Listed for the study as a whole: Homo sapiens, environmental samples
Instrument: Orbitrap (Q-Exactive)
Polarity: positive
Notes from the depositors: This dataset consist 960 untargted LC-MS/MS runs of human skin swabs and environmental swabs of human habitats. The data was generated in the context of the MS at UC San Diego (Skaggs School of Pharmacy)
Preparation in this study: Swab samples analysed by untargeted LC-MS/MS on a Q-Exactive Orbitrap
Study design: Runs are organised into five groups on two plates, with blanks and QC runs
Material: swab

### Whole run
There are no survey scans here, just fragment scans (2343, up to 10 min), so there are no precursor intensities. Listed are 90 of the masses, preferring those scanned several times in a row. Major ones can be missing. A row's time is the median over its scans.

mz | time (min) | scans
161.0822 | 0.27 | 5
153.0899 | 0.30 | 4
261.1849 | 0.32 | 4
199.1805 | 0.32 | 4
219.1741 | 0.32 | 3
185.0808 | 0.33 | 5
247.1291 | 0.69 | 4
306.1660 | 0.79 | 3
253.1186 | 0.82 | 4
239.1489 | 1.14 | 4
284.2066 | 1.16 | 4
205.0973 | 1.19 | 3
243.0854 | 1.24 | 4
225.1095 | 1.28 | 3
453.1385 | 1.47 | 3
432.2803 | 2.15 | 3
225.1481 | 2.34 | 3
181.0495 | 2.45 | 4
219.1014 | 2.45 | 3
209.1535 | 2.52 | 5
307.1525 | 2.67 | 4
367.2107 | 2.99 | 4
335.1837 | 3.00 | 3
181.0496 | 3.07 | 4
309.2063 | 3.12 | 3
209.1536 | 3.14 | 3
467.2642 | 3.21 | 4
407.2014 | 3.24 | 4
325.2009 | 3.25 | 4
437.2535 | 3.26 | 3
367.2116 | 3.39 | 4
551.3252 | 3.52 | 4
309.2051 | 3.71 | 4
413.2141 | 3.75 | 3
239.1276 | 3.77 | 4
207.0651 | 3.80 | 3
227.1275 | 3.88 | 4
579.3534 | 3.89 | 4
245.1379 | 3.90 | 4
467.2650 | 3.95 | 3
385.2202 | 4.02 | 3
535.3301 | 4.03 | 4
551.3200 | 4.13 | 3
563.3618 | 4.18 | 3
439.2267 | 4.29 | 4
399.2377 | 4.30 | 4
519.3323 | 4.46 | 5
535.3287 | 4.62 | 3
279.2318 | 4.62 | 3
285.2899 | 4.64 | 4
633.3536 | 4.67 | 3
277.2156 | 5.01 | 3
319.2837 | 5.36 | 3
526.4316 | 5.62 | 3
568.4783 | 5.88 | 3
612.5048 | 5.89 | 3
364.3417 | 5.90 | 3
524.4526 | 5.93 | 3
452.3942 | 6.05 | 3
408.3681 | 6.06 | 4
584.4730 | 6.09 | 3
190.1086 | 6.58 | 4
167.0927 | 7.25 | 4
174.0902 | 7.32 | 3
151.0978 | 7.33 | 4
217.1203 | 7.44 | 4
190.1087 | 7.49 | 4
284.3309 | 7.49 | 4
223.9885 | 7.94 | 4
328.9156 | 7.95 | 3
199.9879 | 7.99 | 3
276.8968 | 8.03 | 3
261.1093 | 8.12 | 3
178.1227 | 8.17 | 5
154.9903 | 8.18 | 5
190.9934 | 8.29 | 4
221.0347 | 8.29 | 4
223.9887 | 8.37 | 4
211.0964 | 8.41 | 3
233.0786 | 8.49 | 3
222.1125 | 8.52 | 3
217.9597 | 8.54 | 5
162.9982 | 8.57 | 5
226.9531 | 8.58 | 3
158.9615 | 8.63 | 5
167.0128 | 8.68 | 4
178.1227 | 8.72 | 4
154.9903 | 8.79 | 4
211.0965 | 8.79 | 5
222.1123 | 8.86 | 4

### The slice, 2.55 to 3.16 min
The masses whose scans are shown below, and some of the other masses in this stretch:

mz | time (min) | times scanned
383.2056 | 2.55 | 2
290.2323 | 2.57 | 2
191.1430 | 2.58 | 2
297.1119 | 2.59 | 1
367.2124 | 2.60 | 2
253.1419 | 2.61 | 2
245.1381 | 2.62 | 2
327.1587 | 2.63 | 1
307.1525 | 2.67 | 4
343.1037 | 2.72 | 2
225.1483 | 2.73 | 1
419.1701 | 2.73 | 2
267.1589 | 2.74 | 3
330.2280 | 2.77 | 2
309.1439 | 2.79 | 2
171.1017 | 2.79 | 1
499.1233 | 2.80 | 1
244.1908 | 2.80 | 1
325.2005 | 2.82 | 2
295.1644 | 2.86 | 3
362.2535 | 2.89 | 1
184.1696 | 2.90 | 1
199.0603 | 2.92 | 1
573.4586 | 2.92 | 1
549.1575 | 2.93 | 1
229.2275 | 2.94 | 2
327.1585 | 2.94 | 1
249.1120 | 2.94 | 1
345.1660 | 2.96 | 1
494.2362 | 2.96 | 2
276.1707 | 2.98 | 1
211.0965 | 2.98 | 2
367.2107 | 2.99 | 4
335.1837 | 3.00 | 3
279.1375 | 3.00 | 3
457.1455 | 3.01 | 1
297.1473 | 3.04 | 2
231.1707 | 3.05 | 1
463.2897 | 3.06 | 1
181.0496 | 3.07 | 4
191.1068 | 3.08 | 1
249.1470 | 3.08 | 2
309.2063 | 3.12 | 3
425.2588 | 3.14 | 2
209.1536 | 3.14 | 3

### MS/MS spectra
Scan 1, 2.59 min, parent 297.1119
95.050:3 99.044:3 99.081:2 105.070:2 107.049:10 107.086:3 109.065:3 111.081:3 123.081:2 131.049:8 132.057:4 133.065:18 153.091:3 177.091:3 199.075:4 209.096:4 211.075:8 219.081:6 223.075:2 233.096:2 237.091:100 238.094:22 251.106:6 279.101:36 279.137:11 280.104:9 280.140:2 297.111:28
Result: Best ion formula, uncertain: C18H17O4+. (p = 0.51).
Annotated peaks: 107.049 C7H7O+; 131.049 C9H7O+; 133.065 C9H9O+; 199.075 C13H11O2+ (loss of C5H6O2); 211.075 C14H11O2+ (loss of C4H6O2); 219.081 C16H11O+ (loss of C2H6O3); 237.091 C16H13O2+ (loss of C2H4O2); 251.106 C17H15O2+ (loss of CH2O2); 279.101 C18H15O3+ (loss of H2O); 297.111 C18H17O4+ precursor

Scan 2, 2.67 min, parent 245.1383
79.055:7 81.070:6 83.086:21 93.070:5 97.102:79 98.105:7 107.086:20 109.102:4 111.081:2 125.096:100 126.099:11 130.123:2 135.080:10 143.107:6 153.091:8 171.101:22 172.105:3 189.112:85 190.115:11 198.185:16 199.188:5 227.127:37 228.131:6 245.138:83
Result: The ion is C12H21O5+. (p = 0.99).
Annotated peaks: 79.055 C6H7+; 81.070 C6H9+; 83.086 C6H11+; 93.070 C7H9+; 97.102 C7H13+; 107.086 C8H11+; 109.102 C8H13+; 125.096 C8H13O+; 135.080 C9H11O+; 143.107 C8H15O2+; 153.091 C9H13O2+ (loss of C3H8O3); 171.101 C9H15O3+ (loss of C3H6O2); 189.112 C9H17O4+ (loss of C3H4O); 227.127 C12H19O4+ (loss of H2O); 245.138 C12H21O5+ precursor

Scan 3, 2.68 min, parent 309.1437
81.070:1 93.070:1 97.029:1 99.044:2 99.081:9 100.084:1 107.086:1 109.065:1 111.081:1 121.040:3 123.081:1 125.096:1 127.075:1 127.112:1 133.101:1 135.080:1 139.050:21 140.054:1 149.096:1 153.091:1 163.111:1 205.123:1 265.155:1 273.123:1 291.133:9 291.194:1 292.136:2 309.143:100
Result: Formula only (level 4): C15H20N2O5, [M+H]+.
Annotated peaks: 99.044 C5H7O2+; 99.081 C6H11O+; 107.086 C8H11+; 109.065 C7H9O+; 121.040 C6H5N2O+; 125.096 C8H13O+; 127.112 C8H15O+; 139.050 C6H7N2O2+; 153.091 C9H13O2+; 265.155 C14H21N2O3+ (loss of CO2); 273.123 C15H17N2O3+ (loss of 2 H2O); 291.133 C15H19N2O4+ (loss of H2O); 309.143 C15H21N2O5+ precursor

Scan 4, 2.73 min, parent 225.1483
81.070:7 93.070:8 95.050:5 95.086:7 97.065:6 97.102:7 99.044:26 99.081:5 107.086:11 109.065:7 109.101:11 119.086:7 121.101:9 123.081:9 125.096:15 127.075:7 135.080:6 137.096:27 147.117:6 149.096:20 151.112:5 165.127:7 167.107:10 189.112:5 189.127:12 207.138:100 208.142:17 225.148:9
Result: Likely formula C13H20O3 ([M+H]+, ion C13H21O3+). (p = 0.90).
Annotated peaks: 81.070 C6H9+; 93.070 C7H9+; 95.050 C6H7O+; 95.086 C7H11+; 97.065 C6H9O+; 97.102 C7H13+; 99.044 C5H7O2+; 99.081 C6H11O+; 107.086 C8H11+; 109.065 C7H9O+; 109.101 C8H13+; 119.086 C9H11+; 121.101 C9H13+; 125.096 C8H13O+; 127.075 C7H11O2+ (loss of C6H10O); 135.080 C9H11O+ (loss of C4H10O2); 137.096 C9H13O+ (loss of C4H8O2); 147.117 C11H15+ (loss of C2H6O3); 149.096 C10H13O+ (loss of C3H8O2); 151.112 C10H15O+ (loss of C3H6O2); 165.127 C11H17O+ (loss of C2H4O2); 167.107 C10H15O2+ (loss of C3H6O); 189.127 C13H17O+ (loss of 2 H2O); 207.138 C13H19O2+ (loss of H2O); 225.148 C13H21O3+ precursor

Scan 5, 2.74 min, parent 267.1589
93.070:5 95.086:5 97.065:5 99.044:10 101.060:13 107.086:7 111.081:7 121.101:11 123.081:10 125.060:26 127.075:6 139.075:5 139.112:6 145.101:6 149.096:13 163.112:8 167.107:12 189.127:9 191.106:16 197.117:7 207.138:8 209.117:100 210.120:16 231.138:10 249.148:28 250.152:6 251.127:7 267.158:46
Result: The ion is C15H23O4+. (p = 1.00).
Annotated peaks: 93.070 C7H9+; 95.086 C7H11+; 97.065 C6H9O+; 99.044 C5H7O2+; 101.060 C5H9O2+; 107.086 C8H11+; 111.081 C7H11O+; 121.101 C9H13+; 125.060 C7H9O2+; 127.075 C7H11O2+; 139.075 C8H11O2+; 139.112 C9H15O+; 145.101 C11H13+; 149.096 C10H13O+; 163.112 C11H15O+; 167.107 C10H15O2+; 189.127 C13H17O+ (loss of C2H6O3); 191.106 C12H15O2+ (loss of C3H8O2); 197.117 C11H17O3+ (loss of C4H6O); 207.138 C13H19O2+ (loss of C2H4O2); 209.117 C12H17O3+ (loss of C3H6O); 231.138 C15H19O2+ (loss of 2 H2O); 249.148 C15H21O3+ (loss of H2O); 251.127 C14H19O4+ (loss of CH4); 267.158 C15H23O4+ precursor

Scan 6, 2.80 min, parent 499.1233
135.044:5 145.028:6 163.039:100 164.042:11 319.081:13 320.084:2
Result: Isochlorogenic acid A, C25H24O12, [M+H-H2O]+, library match (level 2). SMILES O=C(C=Cc1ccc(O)c(O)c1)OC1CC(O)(C(=O)O)CC(OC(=O)C=Cc2ccc(O)c(O)c2)C1O Could also be Cynarin (O=C(C=Cc1ccc(O)c(O)c1)OC1CC(OC(=O)C=Cc2ccc(O)c(O)c2)(C(=O)O)CC(O)C1O). Class: Organic oxygen compounds / Organooxygen compounds.
Annotated peaks: 135.044 C8H7O2+; 145.028 C9H5O2+; 163.039 C9H7O3+; 319.081 C16H15O7+

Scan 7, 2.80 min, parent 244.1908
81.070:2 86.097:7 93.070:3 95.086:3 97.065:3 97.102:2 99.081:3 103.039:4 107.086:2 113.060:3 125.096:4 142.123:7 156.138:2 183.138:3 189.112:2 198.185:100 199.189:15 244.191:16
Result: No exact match. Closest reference: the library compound, CCC=CCCCNC(C(=O)O)C(C)C ([M+H]+ 214.1802), shifted by +30.0106 (+CH2O). 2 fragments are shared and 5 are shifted. Likely C13H25NO3, observed as [M+H]+. The scaffold is a hypothesis.
Annotated peaks: 86.097 C5H12N+; 95.086 C7H11+; 97.102 C7H13+; 99.081 C6H11O+; 125.096 C8H13O+; 156.138 C9H18NO+ (loss of C4H8O2); 198.185 C12H24NO+ (loss of CH2O2); 244.191 C13H26NO3+ precursor

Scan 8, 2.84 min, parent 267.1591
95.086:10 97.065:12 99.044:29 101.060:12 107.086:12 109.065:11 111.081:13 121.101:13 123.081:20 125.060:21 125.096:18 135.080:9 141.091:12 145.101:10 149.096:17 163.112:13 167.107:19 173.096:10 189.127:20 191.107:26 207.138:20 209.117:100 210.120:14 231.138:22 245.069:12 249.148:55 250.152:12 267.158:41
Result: The ion is C15H23O4+. (p = 1.00).
Annotated peaks: 95.086 C7H11+; 97.065 C6H9O+; 99.044 C5H7O2+; 101.060 C5H9O2+; 107.086 C8H11+; 109.065 C7H9O+; 111.081 C7H11O+; 121.101 C9H13+; 125.060 C7H9O2+; 125.096 C8H13O+; 135.080 C9H11O+; 141.091 C8H13O2+; 145.101 C11H13+; 149.096 C10H13O+; 163.112 C11H15O+; 167.107 C10H15O2+; 173.096 C12H13O+; 189.127 C13H17O+ (loss of C2H6O3); 191.107 C12H15O2+ (loss of C3H8O2); 207.138 C13H19O2+ (loss of C2H4O2); 209.117 C12H17O3+ (loss of C3H6O); 231.138 C15H19O2+ (loss of 2 H2O); 249.148 C15H21O3+ (loss of H2O); 267.158 C15H23O4+ precursor

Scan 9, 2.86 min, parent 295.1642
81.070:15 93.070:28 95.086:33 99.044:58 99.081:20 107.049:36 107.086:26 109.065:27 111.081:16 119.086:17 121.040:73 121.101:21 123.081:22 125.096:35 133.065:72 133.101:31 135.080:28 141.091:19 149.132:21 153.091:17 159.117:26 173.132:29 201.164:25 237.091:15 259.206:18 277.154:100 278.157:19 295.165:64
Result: Best ion formula, uncertain: C15H23N2O4+. (p = 0.73).
Annotated peaks: 81.070 C6H9+; 93.070 C7H9+; 95.086 C7H11+; 99.044 C5H7O2+; 99.081 C6H11O+; 107.049 C7H7O+; 107.086 C8H11+; 109.065 C7H9O+; 111.081 C7H11O+; 119.086 C9H11+; 121.040 C6H5N2O+; 121.101 C9H13+; 125.096 C8H13O+; 133.065 C9H9O+; 133.101 C10H13+; 135.080 C9H11O+; 141.091 C8H13O2+; 149.132 C11H17+; 153.091 C9H13O2+; 159.117 C12H15+; 173.132 C13H17+; 277.154 C15H21N2O3+ (loss of H2O); 295.165 C15H23N2O4+ precursor

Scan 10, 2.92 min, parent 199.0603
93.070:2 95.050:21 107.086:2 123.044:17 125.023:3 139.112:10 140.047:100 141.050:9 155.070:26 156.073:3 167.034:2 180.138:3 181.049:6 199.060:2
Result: [M+H]+ of Syringic acid (C9H10O5); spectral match. COc1cc(C(=O)O)cc(OC)c1O.
Annotated peaks: 95.050 C6H7O+; 123.044 C7H7O2+ (loss of C2H4O3); 125.023 C6H5O3+ (loss of C3H6O2); 140.047 C7H8O3+•; 155.070 C8H11O3+ (loss of CO2); 167.034 C8H7O4+ (loss of CH4O); 181.049 C9H9O4+ (loss of H2O); 199.060 C9H11O5+ precursor

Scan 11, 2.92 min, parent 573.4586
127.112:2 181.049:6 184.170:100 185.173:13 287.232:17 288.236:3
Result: Tentatively carboxymethyl-dimethyl-[3-(octanoylamino)propyl]azanium, CCCCCCCC(=O)NCCC[N+](C)(C)CC(=O)[O-] (C15H30N2O3, [2M+H]+). This ion alone may not settle the call. (p = 0.59).
Annotated peaks: 181.049 C9H9O4+; 184.170 C11H22NO+; 287.232 C15H31N2O3+

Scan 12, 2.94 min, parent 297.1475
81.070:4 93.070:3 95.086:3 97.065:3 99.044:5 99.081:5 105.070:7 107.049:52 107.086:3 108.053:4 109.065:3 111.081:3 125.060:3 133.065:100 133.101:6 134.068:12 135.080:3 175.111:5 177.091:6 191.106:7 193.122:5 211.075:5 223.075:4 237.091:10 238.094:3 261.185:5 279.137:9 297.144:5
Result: The ion is C19H21O3+. (p = 1.00).
Annotated peaks: 99.044 C5H7O2+; 99.081 C6H11O+; 105.070 C8H9+; 107.049 C7H7O+; 133.065 C9H9O+; 133.101 C10H13+; 175.111 C12H15O+; 177.091 C11H13O2+; 191.106 C12H15O2+; 193.122 C12H17O2+; 211.075 C14H11O2+ (loss of C5H10O); 237.091 C16H13O2+ (loss of C3H8O); 279.137 C19H19O2+ (loss of H2O)

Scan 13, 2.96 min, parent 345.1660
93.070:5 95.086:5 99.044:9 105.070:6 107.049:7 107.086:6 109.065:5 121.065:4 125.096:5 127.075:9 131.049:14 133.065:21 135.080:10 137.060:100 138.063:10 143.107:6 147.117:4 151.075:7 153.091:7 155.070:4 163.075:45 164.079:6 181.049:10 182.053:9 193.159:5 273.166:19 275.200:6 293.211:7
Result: Best ion formula, uncertain: C18H26NaO5+. This ion alone may not settle the call. (p = 0.74).
Annotated peaks: 93.070 C7H9+; 95.086 C7H11+; 99.044 C5H7O2+; 105.070 C8H9+; 107.049 C7H7O+; 107.086 C8H11+; 109.065 C7H9O+; 121.065 C8H9O+; 125.096 C8H13O+; 127.075 C7H11O2+; 131.049 C9H7O+; 133.065 C9H9O+; 135.080 C9H11O+; 137.060 C8H9O2+; 143.107 C8H15O2+; 147.117 C11H15+; 151.075 C9H11O2+; 153.091 C9H13O2+; 155.070 C8H11O3+; 163.075 C10H11O2+; 181.049 C9H9O4+; 193.159 C13H21O+

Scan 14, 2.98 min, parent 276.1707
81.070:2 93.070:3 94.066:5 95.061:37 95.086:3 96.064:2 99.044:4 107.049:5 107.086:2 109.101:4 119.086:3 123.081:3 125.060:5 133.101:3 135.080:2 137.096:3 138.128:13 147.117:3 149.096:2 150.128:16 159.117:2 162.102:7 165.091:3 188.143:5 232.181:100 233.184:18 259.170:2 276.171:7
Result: The ion is C15H22N3O2+. (p = 0.95).
Annotated peaks: 94.066 C6H8N+; 95.061 C5H7N2+; 107.049 C7H7O+; 109.101 C8H13+; 125.060 C7H9O2+; 138.128 C9H16N+; 150.128 C10H16N+; 162.102 C9H12N3+; 188.143 C13H18N+ (loss of C2H4N2O2); 232.181 C14H22N3+ (loss of CO2); 276.171 C15H22N3O2+ precursor
Possible structures for C15H21N3O2 [M+H]+ (probability): CCCCCc1cccn1C(Cc1cnc[nH]1)C(=O)O (in silico), p=12%; something else, p=88%

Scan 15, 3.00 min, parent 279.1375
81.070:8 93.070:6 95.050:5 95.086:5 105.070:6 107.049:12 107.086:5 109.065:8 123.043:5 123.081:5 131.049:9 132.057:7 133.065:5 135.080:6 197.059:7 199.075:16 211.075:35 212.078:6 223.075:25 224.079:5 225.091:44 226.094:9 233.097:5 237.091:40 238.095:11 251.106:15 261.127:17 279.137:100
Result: The ion is C19H19O2+. (p = 1.00).
Annotated peaks: 81.070 C6H9+; 93.070 C7H9+; 95.050 C6H7O+; 95.086 C7H11+; 105.070 C8H9+; 107.049 C7H7O+; 107.086 C8H11+; 109.065 C7H9O+; 131.049 C9H7O+; 132.057 C9H8O+•; 133.065 C9H9O+; 135.080 C9H11O+; 197.059 C13H9O2+ (loss of C6H10); 199.075 C13H11O2+ (loss of C6H8); 211.075 C14H11O2+ (loss of C5H8); 223.075 C15H11O2+ (loss of C4H8); 225.091 C15H13O2+ (loss of C4H6); 233.097 C17H13O+ (loss of C2H6O); 237.091 C16H13O2+ (loss of C3H6); 251.106 C17H15O2+ (loss of C2H4); 261.127 C19H17O+ (loss of H2O); 279.137 C19H19O2+ precursor

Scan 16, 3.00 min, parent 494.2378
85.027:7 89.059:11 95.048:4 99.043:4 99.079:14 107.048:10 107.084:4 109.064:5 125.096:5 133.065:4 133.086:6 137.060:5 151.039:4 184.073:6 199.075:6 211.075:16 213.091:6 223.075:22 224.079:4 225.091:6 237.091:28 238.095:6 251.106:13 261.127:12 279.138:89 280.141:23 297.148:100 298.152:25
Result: Likely formula C25H32O9 ([M+NH4]+, ion C25H36NO9+). (p = 1.00).
Annotated peaks: 85.027 C4H5O2+; 125.096 C8H13O+; 133.065 C9H9O+; 133.086 C6H13O3+; 137.060 C8H9O2+; 199.075 C13H11O2+; 211.075 C14H11O2+; 213.091 C14H13O2+; 223.075 C15H11O2+; 225.091 C15H13O2+; 237.091 C16H13O2+; 251.106 C17H15O2+; 261.127 C19H17O+; 297.148 C19H21O3+

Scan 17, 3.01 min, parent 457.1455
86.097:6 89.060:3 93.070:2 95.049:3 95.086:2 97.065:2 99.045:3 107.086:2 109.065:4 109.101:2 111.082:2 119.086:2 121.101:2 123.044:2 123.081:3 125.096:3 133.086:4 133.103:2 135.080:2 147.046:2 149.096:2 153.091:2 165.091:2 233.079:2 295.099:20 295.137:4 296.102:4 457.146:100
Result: By mass alone: 149.096 C10H13O+, 125.096 C8H13O+, 121.101 C9H13+, 119.086 C9H11+, 109.101 C8H13+, 109.065 C7H9O+, 107.086 C8H11+, 99.045 C5H7O2+, 97.065 C6H9O+, 95.086 C7H11+, 95.049 C6H7O+, 93.070 C7H9+, 89.060 C4H9O2+, 86.097 C5H12N+. No formula scored well. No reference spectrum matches.

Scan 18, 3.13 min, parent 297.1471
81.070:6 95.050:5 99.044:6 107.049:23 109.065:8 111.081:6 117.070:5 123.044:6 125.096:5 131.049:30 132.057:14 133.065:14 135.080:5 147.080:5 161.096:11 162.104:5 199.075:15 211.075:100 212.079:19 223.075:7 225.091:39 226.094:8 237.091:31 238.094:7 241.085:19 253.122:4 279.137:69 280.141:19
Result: Likely formula C19H20O3 ([M+H]+, ion C19H21O3+). (p = 0.98).
Annotated peaks: 81.070 C6H9+; 95.050 C6H7O+; 99.044 C5H7O2+; 107.049 C7H7O+; 109.065 C7H9O+; 111.081 C7H11O+; 117.070 C9H9+; 123.044 C7H7O2+; 125.096 C8H13O+; 131.049 C9H7O+; 132.057 C9H8O+•; 133.065 C9H9O+; 135.080 C9H11O+; 147.080 C10H11O+; 161.096 C11H13O+; 199.075 C13H11O2+ (loss of C6H10O); 211.075 C14H11O2+ (loss of C5H10O); 223.075 C15H11O2+ (loss of C4H10O); 225.091 C15H13O2+ (loss of C4H8O); 237.091 C16H13O2+ (loss of C3H8O); 241.085 C15H13O3+ (loss of C4H8); 253.122 C17H17O2+ (loss of C2H4O); 279.137 C19H19O2+ (loss of H2O)
Possible structures for C19H20O3 [M+H]+ (probability): Acerogenin L, O=C1CCCCc2ccc(cc2)Oc2cc(ccc2O)CC1, p=6%; Oc1ccc2cc1Oc1ccc(cc1)CCC(O)CCC=C2 (in silico), p=4%; something else, p=90%

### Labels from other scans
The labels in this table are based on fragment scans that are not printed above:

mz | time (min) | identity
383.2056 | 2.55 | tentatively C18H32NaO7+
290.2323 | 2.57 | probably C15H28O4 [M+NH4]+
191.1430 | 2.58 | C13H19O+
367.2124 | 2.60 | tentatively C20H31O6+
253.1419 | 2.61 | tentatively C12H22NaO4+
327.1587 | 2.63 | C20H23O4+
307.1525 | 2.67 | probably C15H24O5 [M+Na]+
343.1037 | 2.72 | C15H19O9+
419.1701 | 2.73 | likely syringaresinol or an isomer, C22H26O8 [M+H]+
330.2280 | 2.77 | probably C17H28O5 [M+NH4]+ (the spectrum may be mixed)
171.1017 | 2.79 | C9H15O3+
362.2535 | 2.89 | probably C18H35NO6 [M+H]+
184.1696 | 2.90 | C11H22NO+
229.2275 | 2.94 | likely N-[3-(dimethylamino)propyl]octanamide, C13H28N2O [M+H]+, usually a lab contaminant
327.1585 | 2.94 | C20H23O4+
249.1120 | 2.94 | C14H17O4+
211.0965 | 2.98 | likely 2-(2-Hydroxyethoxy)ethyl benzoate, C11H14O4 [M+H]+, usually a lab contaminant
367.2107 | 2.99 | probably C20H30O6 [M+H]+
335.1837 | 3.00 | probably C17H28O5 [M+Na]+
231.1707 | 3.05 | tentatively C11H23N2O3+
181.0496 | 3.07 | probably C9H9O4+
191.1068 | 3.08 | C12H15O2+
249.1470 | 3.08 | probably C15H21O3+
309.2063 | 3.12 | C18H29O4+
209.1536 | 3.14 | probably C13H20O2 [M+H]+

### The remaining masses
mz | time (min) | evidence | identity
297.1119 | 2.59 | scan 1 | tentatively C18H17O4+
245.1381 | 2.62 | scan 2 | C12H21O5+
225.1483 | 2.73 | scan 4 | probably C13H20O3 [M+H]+
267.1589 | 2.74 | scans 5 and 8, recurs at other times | C15H23O4+ (perhaps background, or a peak's tail)
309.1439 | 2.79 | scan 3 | probably C15H20N2O5 [M+H]+
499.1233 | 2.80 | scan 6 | putatively Isochlorogenic acid A or an isomer, C25H24O12 [M+H-H2O]+
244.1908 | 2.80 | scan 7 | probably C13H25NO3 [M+H]+
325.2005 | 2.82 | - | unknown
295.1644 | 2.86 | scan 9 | tentatively C15H23N2O4+
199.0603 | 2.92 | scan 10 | putatively Syringic acid, C9H10O5 [M+H]+
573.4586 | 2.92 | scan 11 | tentatively carboxymethyl-dimethyl-[3-(octanoylamino)propyl]azanium, C15H30N2O3 [2M+H]+, usually a lab contaminant
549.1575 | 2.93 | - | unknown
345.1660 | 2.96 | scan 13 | tentatively C18H26NaO5+
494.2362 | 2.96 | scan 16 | probably C25H32O9 [M+NH4]+
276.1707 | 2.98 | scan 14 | C15H22N3O2+
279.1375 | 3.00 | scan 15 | C19H19O2+
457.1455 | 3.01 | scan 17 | unknown
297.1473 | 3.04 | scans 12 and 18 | probably C19H20O3 [M+H]+
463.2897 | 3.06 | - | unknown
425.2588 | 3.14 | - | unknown